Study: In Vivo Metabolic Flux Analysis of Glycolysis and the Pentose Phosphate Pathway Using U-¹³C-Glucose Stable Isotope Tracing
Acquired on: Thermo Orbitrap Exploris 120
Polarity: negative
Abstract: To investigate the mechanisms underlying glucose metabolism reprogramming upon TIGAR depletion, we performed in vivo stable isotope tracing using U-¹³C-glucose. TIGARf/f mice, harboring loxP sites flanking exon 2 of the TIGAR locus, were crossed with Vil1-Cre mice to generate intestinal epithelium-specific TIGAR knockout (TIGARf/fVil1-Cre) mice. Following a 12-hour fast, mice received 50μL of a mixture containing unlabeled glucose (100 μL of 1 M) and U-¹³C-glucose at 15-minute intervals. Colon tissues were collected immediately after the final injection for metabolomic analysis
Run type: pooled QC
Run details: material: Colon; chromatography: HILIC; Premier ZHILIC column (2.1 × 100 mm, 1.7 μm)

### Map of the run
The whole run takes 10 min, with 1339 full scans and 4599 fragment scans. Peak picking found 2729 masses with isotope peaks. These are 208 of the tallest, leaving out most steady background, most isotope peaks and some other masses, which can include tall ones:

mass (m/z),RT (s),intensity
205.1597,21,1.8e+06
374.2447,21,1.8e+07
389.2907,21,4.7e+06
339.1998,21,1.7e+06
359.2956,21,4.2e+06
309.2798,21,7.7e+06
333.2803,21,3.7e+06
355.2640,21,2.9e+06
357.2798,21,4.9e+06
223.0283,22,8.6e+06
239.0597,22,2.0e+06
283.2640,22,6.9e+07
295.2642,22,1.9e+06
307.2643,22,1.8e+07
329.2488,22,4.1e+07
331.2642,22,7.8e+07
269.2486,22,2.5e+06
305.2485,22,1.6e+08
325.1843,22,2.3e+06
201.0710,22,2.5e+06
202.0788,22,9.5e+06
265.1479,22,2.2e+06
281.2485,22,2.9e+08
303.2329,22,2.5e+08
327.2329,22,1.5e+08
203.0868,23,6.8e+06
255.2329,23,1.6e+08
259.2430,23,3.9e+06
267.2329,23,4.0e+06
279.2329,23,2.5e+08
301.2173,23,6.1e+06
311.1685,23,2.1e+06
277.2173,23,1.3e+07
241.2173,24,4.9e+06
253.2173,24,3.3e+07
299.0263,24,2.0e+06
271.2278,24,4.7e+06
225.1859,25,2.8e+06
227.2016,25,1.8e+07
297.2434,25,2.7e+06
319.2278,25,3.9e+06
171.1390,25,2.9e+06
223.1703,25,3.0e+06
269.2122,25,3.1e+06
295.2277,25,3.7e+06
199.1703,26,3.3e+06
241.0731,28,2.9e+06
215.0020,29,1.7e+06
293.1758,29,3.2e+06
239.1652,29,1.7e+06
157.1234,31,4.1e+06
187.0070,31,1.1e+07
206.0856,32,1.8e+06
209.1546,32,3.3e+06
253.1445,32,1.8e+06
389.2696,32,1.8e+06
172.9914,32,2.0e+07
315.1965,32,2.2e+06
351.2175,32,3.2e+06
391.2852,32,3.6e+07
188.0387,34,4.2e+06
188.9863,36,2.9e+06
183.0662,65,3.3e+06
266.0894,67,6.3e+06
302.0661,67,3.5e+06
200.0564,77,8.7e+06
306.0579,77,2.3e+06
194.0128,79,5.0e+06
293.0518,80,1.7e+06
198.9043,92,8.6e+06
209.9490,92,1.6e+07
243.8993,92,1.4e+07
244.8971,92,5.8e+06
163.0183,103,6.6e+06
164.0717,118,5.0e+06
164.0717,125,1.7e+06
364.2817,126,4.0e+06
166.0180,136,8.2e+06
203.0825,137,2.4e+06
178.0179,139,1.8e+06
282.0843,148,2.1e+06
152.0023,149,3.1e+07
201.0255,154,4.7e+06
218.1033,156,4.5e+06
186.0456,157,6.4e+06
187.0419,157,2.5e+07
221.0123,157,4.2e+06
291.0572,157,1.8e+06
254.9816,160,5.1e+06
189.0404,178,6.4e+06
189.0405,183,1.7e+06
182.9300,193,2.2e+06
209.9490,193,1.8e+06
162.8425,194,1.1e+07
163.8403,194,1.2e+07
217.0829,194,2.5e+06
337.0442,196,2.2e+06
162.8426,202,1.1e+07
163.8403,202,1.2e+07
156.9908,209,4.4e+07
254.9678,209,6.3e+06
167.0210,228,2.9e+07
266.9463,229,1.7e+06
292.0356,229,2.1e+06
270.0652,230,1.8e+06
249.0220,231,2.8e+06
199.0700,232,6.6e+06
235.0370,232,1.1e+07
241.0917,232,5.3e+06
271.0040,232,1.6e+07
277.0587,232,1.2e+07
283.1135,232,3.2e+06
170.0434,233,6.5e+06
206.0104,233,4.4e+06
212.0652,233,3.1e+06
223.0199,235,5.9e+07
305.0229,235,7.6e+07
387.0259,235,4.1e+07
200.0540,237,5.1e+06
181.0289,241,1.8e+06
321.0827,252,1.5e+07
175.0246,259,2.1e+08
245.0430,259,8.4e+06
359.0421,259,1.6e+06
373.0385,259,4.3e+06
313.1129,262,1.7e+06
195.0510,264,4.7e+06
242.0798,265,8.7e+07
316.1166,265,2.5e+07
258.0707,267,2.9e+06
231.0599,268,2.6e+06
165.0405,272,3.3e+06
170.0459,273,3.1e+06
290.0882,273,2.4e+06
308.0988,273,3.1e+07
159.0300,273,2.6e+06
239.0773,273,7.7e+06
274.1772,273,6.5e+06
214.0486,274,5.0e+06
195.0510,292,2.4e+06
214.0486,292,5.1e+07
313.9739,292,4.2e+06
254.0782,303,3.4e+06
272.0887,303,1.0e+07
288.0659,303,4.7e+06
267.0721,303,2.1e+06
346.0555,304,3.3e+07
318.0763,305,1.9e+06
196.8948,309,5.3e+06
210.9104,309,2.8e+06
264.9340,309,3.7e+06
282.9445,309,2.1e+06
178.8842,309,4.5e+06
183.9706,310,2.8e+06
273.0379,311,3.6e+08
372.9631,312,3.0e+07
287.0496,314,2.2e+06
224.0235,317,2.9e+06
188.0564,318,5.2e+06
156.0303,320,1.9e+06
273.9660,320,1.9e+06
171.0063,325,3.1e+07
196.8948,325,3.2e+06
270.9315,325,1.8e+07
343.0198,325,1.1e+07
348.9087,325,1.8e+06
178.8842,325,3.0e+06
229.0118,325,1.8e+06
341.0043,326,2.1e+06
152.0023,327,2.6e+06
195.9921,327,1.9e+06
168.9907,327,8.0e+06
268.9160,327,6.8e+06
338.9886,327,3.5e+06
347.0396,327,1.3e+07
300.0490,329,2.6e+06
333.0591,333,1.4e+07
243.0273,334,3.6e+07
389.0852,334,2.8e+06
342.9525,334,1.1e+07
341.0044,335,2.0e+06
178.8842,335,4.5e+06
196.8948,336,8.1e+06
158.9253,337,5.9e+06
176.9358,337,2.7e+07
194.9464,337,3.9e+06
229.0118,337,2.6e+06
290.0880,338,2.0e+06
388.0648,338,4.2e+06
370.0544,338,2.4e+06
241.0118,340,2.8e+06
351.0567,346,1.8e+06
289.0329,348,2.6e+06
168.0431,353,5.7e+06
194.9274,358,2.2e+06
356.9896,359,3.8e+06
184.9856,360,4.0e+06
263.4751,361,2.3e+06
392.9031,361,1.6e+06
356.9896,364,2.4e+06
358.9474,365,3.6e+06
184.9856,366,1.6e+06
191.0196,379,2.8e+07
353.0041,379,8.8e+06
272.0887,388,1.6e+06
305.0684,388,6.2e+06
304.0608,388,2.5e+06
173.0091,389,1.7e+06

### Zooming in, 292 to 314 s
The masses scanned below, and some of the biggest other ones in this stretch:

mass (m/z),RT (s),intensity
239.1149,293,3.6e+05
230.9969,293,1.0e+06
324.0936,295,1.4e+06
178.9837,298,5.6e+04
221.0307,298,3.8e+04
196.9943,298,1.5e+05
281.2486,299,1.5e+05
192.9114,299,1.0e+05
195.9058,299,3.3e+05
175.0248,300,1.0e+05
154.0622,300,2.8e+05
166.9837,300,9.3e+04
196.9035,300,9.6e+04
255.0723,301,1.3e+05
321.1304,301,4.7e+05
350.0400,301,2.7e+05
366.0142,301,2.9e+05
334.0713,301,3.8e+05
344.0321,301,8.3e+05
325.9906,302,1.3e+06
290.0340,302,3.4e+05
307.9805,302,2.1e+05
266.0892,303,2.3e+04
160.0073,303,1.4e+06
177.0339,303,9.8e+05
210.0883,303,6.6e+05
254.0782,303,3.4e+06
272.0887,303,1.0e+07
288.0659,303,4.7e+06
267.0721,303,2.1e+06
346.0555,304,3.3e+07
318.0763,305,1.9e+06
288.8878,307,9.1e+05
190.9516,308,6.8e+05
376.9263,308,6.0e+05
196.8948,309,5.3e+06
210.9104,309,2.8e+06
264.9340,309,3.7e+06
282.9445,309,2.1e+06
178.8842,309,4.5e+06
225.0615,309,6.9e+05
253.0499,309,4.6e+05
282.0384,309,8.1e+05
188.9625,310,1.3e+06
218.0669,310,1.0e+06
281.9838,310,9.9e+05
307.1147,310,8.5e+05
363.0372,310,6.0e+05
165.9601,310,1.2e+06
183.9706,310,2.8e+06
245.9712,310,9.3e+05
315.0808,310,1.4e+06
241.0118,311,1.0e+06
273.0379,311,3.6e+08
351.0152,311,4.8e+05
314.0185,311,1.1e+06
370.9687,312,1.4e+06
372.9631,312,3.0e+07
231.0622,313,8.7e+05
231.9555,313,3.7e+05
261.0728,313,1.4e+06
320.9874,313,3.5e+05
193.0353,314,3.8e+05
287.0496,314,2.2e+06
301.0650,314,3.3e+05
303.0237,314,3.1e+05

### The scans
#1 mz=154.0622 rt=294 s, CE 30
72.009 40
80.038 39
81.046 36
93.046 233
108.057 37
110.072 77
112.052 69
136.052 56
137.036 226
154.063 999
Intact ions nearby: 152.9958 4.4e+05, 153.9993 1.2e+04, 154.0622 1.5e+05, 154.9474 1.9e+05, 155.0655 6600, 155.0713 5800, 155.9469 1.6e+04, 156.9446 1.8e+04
[M-H]-, C6H9N3O2, NC(Cc1c[nH]cn1)C(=O)O, histidine [level 2]. (Organic acids and derivatives / Carboxylic acids and derivatives).
Peaks:
- 72.009 = C2H2NO2-
- 80.038 = C4H4N2-•
- 81.046 = C4H5N2- from *Cc1c[nH]cn1
- 93.046 = C5H5N2-
- 108.057 = C5H6N3-
- 110.072 = C5H8N3-
- 136.052 = C6H6N3O-
- 137.036 = C6H5N2O2-
- 154.063 = C6H8N3O2- precursor

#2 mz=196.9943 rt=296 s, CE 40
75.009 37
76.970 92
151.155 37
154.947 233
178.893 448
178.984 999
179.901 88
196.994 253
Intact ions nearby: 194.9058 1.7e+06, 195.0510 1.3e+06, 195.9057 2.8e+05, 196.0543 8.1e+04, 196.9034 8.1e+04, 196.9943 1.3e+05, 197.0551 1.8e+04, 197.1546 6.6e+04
Reads as inorganic or metal-containing ion. Confidence 0.80. The spectrum may be mixed.

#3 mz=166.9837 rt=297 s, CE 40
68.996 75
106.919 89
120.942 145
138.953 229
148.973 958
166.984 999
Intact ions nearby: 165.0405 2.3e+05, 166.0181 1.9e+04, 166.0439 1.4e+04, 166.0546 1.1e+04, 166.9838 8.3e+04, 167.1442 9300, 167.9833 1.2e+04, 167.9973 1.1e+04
Losses from the precursor: H2O to 148.973, C2H4 to 138.953, C2H6O to 120.942. Ranked ion formulas (unconfirmed): C4H7O3S2- 0.55. If right, neutral C4H8O3S2, [M-H]-. Assuming C4H7O3S2-: fragment formulas: 148.973 C4H5O2S2-, 138.953 C2H3O3S2-, 120.942 C2HO2S2-. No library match.

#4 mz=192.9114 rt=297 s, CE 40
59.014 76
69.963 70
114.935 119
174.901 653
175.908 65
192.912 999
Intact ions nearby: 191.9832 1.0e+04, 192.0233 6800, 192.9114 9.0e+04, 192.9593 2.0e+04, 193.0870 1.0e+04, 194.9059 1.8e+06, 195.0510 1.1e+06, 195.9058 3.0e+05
Reads as inorganic or metal-containing ion. Confidence 0.80.

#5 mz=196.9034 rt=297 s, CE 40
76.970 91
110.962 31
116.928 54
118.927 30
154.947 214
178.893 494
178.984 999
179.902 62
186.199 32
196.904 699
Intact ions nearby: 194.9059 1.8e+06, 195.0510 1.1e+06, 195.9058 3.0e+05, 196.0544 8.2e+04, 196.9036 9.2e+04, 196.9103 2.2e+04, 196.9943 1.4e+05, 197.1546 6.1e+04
Reads as inorganic or metal-containing ion. Confidence 0.80. The spectrum may be mixed.

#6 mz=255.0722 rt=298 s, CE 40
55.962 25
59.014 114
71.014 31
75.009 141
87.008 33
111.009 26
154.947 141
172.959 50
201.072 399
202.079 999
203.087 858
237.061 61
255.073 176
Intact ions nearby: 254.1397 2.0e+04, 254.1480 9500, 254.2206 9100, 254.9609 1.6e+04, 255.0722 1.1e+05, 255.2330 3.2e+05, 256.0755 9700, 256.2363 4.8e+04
Tentative composition C8H15O9-. Another ion of the same compound would help confirm this. Much of the strong signal is not assigned to this ion. The spectrum may be mixed.

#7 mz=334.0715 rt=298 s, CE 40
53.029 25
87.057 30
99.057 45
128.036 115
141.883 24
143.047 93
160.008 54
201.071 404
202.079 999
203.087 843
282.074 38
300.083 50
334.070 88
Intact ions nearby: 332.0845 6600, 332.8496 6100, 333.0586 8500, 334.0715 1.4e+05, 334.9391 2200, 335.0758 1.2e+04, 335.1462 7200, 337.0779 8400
C11H16N3O7S-; most likely C10H15N3O5S as [M+HCOO]-. No structure assigned. Confidence 0.90. Class: Carboxylic acids and derivatives. Another ion of the same compound would help confirm this.
Peaks:
- 99.057 = C4H7N2O-
- 128.036 = C5H6NO3-
- 143.047 = C5H7N2O3-
- 160.008 = C5H6NO3S-
- 300.083 = C11H14N3O7-
- 334.070 = C11H16N3O7S- precursor

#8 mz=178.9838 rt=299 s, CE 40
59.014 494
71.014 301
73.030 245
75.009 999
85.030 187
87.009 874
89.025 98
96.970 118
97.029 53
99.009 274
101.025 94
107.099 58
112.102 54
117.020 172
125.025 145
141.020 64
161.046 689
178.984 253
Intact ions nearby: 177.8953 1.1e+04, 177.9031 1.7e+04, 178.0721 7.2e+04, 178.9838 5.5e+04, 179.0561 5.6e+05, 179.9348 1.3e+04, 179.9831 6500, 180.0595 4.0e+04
By mass alone: 75.009 C2H3O3-. No formula scored well. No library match. The spectrum may be mixed.

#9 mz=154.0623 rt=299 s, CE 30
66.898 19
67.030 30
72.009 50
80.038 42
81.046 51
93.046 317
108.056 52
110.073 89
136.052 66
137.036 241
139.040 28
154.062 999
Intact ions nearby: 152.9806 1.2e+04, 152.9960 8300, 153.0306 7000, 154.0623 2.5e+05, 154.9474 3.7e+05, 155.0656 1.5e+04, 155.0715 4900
Putatively histidine (C6H9N3O2, [M-H]-): NC(Cc1c[nH]cn1)C(=O)O.
Peaks:
- 72.009 = C2H2NO2-
- 80.038 = C4H4N2-•
- 81.046 = C4H5N2- from *Cc1c[nH]cn1
- 93.046 = C5H5N2-
- 108.056 = C5H6N3-
- 110.073 = C5H8N3-
- 136.052 = C6H6N3O-
- 137.036 = C6H5N2O2-
- 154.062 = C6H8N3O2- precursor

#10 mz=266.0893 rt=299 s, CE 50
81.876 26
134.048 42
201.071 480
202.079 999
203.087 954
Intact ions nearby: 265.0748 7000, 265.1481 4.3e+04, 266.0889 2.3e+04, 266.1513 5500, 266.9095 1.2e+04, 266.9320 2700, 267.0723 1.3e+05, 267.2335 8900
Tentative composition C10H12N5O4-. Much of the strong signal is not assigned to this ion.

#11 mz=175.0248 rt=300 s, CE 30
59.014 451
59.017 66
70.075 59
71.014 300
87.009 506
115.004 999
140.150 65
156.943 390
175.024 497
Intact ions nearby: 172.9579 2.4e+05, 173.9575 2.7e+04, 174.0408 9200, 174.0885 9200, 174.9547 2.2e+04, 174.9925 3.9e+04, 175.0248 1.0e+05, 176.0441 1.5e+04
The ion is C6H7O6-. A better scan would help confirm this. Confidence 0.98.
Peaks:
- 59.014 = C2H3O2-
- 71.014 = C3H3O2-
- 87.009 = C3H3O3-
- 115.004 = C4H3O4-
- 175.024 = C6H7O6- precursor

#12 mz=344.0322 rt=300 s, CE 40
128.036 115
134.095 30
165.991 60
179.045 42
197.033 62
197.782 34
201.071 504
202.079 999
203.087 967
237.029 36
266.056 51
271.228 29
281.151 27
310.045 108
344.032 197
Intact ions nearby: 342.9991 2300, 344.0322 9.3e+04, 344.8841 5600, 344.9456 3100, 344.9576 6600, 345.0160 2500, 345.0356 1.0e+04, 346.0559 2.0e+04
Losses from the precursor: H2S to 310.045. Ranked ion formulas (unconfirmed): C16H11FN3OS2- 0.88; C17H11ClNO5- 0.08. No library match.

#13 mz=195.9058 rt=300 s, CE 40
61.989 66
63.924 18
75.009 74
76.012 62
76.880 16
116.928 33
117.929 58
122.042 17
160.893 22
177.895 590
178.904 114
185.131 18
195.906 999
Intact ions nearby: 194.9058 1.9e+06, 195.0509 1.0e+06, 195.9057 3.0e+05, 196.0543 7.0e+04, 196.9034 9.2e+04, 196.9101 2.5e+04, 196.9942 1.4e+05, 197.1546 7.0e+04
Reads as inorganic or metal-containing ion. Confidence 0.80.

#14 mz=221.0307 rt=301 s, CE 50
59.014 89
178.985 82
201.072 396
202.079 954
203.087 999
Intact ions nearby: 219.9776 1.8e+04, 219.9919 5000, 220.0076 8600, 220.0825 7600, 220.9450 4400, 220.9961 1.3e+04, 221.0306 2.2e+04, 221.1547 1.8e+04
Tentative composition C7H9O8-. Another ion of the same compound would help confirm this. Much of the strong signal is not assigned to this ion. The spectrum may be mixed.

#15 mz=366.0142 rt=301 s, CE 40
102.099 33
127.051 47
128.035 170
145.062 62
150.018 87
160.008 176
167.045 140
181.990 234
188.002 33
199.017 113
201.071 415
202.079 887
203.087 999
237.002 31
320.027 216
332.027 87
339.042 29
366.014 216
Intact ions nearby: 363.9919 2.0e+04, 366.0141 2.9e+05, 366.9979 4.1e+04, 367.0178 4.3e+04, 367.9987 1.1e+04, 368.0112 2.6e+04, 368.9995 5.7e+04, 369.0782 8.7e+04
By mass alone: 145.062 C5H9N2O3-, 128.035 C5H6NO3-. No formula scored well. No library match.

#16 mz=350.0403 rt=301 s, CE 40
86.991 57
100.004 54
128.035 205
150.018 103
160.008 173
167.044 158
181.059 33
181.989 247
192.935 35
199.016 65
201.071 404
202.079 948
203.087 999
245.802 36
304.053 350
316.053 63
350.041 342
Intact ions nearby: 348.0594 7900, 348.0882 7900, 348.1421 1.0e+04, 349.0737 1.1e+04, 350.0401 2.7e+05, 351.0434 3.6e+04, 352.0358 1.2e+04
By mass alone: 128.035 C5H6NO3-, 100.004 C3H2NO3-. Ranked ion formulas (unconfirmed): C17H11ClF2NO3- 0.30. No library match.

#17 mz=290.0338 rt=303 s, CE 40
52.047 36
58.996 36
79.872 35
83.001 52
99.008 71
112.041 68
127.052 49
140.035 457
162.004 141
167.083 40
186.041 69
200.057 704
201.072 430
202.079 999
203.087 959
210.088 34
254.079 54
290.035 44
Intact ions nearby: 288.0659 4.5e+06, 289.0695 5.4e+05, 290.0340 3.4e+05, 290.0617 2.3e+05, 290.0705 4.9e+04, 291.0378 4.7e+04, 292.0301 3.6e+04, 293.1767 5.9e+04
By mass alone: 140.035 C6H6NO3-, 112.041 C5H6NO2-. No formula scored well. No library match.

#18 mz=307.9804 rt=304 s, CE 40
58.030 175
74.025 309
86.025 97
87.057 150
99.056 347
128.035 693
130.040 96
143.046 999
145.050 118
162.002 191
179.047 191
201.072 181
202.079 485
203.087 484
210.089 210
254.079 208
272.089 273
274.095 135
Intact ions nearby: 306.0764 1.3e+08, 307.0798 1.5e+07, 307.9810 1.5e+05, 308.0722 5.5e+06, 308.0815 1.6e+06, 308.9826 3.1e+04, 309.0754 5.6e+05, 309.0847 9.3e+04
By mass alone: 128.035 C5H6NO3-, 99.056 C4H7N2O-, 87.057 C3H7N2O-, 86.025 C3H4NO2-, 74.025 C2H4NO2-, 58.030 C2H4NO-. No formula scored well. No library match. The spectrum may be mixed.

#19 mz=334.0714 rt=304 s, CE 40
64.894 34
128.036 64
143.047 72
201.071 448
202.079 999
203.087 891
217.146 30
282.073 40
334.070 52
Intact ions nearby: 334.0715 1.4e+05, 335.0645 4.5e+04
The ion is C11H16N3O7S-. Confidence 0.96. Class: Carboxylic acids and derivatives. Another ion of the same compound would help confirm this.
Peaks:
- 128.036 = C5H6NO3-
- 143.047 = C5H7N2O3-
- 282.073 = C11H12N3O6-
- 334.070 = C11H16N3O7S- precursor

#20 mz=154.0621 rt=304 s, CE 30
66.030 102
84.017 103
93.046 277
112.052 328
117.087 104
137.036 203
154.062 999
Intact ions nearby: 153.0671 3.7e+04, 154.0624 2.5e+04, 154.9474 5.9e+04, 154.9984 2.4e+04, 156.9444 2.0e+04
The ion is C6H8N3O2-. Confidence 1.00.
Peaks:
- 93.046 = C5H5N2-
- 112.052 = C4H6N3O-
- 137.036 = C6H5N2O2-
- 154.062 = C6H8N3O2- precursor

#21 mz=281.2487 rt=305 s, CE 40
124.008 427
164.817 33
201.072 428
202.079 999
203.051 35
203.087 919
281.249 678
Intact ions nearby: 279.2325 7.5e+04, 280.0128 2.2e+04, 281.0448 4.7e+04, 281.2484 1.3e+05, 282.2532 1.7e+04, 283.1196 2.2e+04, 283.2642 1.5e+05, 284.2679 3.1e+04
The ion is C18H33O2-. Much of the strong signal is not assigned to this ion.

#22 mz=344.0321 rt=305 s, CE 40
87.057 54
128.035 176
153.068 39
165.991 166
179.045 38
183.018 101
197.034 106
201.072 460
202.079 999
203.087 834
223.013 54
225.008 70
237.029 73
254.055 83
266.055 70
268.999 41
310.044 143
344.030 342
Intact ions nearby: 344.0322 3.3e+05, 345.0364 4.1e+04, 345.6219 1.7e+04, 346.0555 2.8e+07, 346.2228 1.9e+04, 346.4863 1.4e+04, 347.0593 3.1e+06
Losses from the precursor: H2S to 310.044. By mass alone: 128.035 C5H6NO3-, 87.057 C3H7N2O-. No formula scored well. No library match.

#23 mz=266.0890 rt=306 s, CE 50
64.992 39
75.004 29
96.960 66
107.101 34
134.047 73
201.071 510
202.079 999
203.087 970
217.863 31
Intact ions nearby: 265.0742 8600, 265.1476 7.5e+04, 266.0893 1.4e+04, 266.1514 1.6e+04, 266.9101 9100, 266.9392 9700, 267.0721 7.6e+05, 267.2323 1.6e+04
Tentative composition C10H12N5O4-. Much of the strong signal is not assigned to this ion. The spectrum may be mixed.

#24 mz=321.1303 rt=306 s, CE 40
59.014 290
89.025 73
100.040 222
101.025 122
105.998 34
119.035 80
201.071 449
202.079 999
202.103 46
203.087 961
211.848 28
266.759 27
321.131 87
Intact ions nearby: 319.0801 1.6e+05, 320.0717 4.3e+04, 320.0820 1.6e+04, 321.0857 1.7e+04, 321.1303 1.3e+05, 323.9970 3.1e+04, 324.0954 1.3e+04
By mass alone: 119.035 C4H7O4-, 101.025 C4H5O3-, 100.040 C4H6NO2-, 89.025 C3H5O3-, 59.014 C2H3O2-. No formula scored well. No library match.

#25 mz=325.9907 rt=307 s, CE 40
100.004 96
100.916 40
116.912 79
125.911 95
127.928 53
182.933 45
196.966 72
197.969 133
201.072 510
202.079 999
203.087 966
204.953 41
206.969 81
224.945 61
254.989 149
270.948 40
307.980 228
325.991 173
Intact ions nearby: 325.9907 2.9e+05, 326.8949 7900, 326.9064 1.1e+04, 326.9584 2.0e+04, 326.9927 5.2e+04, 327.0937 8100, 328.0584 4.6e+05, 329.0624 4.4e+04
Reads as inorganic or metal-containing ion. Confidence 0.80.

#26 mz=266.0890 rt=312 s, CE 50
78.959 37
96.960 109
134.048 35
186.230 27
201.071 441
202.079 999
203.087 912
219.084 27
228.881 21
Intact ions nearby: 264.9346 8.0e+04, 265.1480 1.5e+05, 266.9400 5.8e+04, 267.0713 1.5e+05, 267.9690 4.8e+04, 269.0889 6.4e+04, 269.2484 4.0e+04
Tentative composition C10H12N5O4-. Much of the strong signal is not assigned to this ion.

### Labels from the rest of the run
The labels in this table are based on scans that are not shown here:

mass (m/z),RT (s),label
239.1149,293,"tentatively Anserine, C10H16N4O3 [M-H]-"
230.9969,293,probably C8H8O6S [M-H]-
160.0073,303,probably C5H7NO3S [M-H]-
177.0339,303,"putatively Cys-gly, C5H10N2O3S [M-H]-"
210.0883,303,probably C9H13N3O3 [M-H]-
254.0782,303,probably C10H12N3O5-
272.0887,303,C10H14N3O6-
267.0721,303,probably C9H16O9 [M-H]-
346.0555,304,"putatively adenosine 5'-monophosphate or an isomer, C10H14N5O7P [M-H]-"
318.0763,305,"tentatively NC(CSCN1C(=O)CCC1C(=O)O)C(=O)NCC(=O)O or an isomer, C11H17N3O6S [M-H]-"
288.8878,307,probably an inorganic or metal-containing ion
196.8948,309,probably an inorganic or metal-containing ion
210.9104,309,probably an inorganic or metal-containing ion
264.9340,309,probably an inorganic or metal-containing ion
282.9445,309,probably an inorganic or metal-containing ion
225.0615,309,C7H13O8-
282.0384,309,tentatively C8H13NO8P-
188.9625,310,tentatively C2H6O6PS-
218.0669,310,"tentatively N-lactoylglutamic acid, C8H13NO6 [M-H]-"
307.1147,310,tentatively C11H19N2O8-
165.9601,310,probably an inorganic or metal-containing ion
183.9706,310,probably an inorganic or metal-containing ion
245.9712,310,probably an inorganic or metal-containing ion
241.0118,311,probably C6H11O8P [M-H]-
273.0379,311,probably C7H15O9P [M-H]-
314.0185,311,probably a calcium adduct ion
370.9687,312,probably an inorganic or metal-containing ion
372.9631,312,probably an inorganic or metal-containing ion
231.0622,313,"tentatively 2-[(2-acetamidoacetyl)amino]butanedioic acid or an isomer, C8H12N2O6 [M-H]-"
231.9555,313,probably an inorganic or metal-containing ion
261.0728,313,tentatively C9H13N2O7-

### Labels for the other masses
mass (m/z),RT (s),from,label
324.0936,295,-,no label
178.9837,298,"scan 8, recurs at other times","no label (perhaps background, or a peak's tail)"
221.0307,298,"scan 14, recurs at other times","tentatively C7H9O8- (the spectrum may be mixed) (perhaps background, or a peak's tail)"
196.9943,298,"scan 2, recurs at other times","probably an inorganic or metal-containing ion (perhaps background, or a peak's tail)"
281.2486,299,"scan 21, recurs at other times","probably C18H33O2- (the spectrum may be mixed) (perhaps background, or a peak's tail)"
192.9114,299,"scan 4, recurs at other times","probably an inorganic or metal-containing ion (perhaps background, or a peak's tail)"
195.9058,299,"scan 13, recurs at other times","probably an inorganic or metal-containing ion (perhaps background, or a peak's tail)"
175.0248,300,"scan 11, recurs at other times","probably C6H7O6- (perhaps background, or a peak's tail)"
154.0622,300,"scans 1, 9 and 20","putatively histidine, C6H9N3O2 [M-H]-"
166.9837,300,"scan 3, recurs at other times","no label (perhaps background, or a peak's tail)"
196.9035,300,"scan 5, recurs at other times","probably an inorganic or metal-containing ion (perhaps background, or a peak's tail)"
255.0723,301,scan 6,tentatively C8H15O9- (the spectrum may be mixed)
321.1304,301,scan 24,no label
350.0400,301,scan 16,no label
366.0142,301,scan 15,no label
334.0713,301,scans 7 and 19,probably C10H15N3O5S [M+HCOO]-
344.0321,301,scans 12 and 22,no label
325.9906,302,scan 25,probably an inorganic or metal-containing ion
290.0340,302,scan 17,no label
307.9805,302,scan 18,no label
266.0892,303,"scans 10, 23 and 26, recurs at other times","tentatively C10H12N5O4- (the spectrum may be mixed) (perhaps background, or a peak's tail)"
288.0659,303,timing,probably [M-H]- of the molecule that gives 334.0713 (C10H15N3O5S)
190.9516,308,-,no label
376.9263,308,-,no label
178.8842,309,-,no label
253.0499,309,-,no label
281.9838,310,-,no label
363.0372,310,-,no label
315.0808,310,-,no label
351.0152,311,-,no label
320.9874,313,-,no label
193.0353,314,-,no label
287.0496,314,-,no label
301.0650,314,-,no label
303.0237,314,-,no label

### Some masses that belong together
- At 301 s, 2 masses probably come from one molecule, C10H15N3O5S: 334.0713 [M+HCOO]- and 288.0659 [M-H]-.